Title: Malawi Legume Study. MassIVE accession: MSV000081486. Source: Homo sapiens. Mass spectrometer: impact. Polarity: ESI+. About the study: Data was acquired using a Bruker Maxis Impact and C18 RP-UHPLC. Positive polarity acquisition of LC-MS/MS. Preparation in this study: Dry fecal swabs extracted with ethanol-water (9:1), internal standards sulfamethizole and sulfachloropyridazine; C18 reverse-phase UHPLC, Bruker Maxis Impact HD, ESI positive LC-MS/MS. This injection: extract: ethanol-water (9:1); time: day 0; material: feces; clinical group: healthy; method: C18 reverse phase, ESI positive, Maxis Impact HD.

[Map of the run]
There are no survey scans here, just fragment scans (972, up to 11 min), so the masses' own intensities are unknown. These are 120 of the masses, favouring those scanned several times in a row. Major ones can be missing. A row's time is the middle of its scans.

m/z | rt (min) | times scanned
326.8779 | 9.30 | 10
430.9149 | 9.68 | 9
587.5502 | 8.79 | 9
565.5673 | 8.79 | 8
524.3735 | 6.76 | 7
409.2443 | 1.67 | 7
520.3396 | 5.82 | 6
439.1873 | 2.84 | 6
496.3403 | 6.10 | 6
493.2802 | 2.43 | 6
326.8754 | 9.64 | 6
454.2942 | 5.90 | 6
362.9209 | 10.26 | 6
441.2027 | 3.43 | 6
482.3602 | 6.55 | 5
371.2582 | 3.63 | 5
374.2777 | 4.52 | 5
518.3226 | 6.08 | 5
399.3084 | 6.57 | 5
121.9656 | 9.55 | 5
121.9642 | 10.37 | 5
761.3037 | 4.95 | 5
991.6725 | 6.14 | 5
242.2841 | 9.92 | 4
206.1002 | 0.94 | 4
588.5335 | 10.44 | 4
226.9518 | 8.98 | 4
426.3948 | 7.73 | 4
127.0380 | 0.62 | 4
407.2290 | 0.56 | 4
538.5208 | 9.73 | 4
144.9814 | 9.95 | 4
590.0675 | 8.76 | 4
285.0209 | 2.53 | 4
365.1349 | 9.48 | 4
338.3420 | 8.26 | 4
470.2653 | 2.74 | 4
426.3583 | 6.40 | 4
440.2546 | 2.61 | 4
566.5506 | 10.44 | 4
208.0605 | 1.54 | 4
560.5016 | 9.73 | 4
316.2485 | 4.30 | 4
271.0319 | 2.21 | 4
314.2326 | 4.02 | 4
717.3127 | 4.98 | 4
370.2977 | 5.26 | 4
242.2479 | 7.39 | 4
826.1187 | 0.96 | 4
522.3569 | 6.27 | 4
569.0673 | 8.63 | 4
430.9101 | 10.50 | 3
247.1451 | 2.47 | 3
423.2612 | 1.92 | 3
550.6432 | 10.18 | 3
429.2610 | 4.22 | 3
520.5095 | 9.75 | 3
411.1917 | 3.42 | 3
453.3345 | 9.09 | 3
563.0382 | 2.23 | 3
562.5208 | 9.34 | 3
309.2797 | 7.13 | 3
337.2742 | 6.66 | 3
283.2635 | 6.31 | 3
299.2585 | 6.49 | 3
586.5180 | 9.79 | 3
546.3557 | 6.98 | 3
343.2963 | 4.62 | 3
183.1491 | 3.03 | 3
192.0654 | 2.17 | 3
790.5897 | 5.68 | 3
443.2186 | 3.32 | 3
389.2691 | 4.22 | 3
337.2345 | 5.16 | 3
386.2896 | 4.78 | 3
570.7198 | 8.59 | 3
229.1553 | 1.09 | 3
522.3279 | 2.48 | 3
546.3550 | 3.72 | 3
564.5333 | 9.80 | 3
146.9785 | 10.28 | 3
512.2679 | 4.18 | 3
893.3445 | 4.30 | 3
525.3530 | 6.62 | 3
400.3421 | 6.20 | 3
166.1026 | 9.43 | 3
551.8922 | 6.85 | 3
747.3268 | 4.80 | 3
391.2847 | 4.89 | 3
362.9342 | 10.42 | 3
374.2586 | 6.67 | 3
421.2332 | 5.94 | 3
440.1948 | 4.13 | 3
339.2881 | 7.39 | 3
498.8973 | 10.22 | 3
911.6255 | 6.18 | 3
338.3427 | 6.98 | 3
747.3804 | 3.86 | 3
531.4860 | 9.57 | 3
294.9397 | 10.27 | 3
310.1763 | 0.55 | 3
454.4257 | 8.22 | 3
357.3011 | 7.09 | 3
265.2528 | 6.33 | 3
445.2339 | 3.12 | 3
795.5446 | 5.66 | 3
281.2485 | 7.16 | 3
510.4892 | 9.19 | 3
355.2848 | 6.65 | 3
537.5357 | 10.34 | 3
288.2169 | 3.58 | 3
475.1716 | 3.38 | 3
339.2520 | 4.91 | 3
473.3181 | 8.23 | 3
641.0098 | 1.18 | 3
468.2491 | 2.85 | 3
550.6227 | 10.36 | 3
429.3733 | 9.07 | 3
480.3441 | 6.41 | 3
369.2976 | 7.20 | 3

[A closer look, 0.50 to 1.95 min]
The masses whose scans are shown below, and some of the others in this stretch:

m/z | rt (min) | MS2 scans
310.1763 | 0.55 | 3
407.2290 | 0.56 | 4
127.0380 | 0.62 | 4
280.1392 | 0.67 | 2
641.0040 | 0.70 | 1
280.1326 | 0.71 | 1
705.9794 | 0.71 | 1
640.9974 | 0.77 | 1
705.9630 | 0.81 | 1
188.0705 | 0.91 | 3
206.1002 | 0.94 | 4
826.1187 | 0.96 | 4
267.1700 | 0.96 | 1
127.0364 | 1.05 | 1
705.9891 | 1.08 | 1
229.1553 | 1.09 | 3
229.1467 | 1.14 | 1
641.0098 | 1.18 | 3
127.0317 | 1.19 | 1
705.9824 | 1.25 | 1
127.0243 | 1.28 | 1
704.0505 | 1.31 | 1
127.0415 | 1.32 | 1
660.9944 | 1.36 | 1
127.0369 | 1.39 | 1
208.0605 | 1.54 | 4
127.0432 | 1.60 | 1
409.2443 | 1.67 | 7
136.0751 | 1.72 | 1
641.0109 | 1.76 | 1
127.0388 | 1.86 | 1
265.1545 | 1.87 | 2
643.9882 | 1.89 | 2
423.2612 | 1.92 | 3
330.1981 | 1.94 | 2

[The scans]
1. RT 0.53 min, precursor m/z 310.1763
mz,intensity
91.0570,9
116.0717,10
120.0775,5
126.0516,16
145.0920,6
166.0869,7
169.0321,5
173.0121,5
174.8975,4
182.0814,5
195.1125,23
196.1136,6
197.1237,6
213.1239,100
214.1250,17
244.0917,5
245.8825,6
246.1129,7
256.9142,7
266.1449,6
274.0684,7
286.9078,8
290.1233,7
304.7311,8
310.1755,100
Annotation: Ion formula probably C15H24N3O4+. May be an in-source fragment.
Fragment ions:
- m/z 310.1755 C15H24N3O4+ (precursor)
- m/z 246.1129 C14H16NO3+
- m/z 213.1239 C10H17N2O3+
- m/z 195.1125 C10H15N2O2+
- m/z 182.0814 C9H12NO3+
- m/z 166.0869 C9H12NO2+
- m/z 120.0775 C3H10N3O2+

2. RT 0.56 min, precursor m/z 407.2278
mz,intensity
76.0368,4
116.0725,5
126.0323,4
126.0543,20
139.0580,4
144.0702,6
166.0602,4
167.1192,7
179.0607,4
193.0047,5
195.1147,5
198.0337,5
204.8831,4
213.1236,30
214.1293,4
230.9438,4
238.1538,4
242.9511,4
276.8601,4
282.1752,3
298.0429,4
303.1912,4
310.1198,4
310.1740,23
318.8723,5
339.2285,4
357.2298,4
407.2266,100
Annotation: Ion formula probably C20H31N4O5+. A better scan would help confirm this.

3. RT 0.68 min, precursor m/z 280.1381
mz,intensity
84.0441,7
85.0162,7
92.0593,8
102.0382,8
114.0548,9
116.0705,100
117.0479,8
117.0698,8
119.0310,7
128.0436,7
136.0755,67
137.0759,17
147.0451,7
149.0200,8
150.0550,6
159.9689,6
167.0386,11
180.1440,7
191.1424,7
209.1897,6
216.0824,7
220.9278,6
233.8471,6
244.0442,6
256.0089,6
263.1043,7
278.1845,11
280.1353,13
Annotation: Low-mass fragments fit 136.0755 C8H10NO+, 117.0698 C9H9+, 116.0705 C5H10NO2+, 114.0548 C5H8NO2+, 84.0441 C4H6NO+. Often a marker: 136.0755 (tyrosine immonium); isomers are possible. No confident formula. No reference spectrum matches.

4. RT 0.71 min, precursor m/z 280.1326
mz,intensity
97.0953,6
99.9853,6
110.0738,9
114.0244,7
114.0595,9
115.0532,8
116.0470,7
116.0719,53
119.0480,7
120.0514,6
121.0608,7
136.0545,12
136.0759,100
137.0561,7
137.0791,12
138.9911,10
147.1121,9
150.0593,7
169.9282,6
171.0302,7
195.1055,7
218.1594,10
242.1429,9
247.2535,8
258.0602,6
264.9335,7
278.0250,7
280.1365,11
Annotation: Low-mass fragments fit 147.1121 C6H15N2O2+, 136.0759 C8H10NO+. Often a marker: 136.0759 (tyrosine immonium); isomers are possible. No confident formula. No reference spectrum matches.

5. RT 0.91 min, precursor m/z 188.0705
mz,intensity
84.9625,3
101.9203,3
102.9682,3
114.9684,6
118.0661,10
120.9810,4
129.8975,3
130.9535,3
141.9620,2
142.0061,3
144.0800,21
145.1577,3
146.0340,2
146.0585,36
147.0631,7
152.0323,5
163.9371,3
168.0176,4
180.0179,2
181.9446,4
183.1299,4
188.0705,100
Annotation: The ion is C11H10NO2+.

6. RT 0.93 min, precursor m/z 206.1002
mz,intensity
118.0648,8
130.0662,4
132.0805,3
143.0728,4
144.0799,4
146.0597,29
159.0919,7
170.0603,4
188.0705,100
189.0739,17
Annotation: Low-mass fragments fit 118.0648 C8H8N+. No confident formula. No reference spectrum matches.

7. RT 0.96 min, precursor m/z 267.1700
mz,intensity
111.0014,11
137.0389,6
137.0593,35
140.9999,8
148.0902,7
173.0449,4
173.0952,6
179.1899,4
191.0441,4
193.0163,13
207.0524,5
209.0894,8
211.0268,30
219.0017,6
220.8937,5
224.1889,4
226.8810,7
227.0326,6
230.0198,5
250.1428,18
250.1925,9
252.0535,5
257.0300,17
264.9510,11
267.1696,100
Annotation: Ion formula probably C14H23N2O3+.

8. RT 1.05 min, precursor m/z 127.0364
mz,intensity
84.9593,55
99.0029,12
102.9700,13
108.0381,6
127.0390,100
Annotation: Likely inorganic or metal-containing ion. A better scan would help confirm this.

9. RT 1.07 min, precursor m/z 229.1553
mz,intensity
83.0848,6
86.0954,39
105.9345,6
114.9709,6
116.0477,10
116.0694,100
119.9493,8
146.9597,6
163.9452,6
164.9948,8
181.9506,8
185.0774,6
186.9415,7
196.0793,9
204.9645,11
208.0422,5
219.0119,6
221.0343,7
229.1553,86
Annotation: The ion is C11H21N2O3+. A better scan would help confirm this.

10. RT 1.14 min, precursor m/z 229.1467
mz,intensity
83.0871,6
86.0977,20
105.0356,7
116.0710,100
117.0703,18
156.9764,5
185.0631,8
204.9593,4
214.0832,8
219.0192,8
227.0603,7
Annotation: No confident formula. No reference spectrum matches.

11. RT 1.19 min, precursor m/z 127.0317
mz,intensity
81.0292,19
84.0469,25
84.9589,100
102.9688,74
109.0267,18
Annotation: Likely inorganic or metal-containing ion.

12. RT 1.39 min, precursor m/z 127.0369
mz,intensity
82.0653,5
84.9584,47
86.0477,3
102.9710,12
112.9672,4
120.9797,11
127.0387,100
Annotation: Likely inorganic or metal-containing ion.

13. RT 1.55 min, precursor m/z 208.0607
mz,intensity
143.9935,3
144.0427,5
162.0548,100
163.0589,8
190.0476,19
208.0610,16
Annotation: C10H10NO4+; most likely C10H9NO4 as [M+H]+. No structure assigned. A better scan would help confirm this.
Fragment ions:
- m/z 208.0610 C10H10NO4+ (precursor)
- m/z 162.0548 C9H8NO2+

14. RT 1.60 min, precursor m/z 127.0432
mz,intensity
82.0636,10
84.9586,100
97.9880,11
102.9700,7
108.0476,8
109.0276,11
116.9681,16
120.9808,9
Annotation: Likely inorganic or metal-containing ion.

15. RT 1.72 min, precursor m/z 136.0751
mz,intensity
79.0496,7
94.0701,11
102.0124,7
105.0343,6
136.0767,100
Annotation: The ion is C8H10NO+. A better scan would help confirm this.

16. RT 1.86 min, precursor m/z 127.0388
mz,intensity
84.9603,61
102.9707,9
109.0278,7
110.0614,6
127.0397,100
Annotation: Ion formula probably C6H7O3+.

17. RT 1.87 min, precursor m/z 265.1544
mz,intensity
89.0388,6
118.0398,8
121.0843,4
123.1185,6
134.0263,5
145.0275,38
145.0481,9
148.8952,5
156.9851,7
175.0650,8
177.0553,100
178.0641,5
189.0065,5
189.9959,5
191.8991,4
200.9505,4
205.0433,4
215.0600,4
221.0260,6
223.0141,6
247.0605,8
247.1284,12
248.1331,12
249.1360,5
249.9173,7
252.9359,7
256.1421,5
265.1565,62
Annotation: Low-mass fragments fit 89.0388 C7H5+. No confident formula. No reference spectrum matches.

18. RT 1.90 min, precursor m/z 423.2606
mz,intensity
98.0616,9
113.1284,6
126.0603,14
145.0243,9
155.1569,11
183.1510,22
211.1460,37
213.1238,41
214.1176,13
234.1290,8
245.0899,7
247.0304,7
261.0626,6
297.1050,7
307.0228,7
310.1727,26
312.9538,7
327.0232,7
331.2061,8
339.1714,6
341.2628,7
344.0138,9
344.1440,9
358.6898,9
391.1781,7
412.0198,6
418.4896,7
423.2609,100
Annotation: Ion formula probably C21H35N4O5+.

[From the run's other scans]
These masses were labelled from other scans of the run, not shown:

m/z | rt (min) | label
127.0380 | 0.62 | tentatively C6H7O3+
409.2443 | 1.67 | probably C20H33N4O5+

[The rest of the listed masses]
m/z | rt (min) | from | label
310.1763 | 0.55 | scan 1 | tentatively C15H24N3O4+
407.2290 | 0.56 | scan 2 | tentatively C20H31N4O5+
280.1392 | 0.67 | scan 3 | unknown
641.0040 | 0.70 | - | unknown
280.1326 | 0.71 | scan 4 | unknown
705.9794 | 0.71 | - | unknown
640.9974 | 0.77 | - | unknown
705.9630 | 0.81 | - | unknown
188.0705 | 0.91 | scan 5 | probably C11H10NO2+
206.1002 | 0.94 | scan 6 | unknown
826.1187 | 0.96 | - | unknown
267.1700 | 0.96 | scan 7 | tentatively C14H23N2O3+
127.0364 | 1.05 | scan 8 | probably an inorganic or metal-containing ion
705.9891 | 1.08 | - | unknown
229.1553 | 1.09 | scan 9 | probably C11H21N2O3+
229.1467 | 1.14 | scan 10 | unknown
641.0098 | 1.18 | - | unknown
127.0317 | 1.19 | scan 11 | probably an inorganic or metal-containing ion
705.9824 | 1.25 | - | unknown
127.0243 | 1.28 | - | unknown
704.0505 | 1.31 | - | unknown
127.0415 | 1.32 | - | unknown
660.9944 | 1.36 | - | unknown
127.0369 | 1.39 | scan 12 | probably an inorganic or metal-containing ion
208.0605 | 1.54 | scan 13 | probably C10H9NO4 [M+H]+
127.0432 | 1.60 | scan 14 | probably an inorganic or metal-containing ion
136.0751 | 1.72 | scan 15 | probably C8H10NO+
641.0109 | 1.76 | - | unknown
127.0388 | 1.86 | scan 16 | tentatively C6H7O3+
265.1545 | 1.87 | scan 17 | unknown
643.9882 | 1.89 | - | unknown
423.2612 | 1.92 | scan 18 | tentatively C21H35N4O5+
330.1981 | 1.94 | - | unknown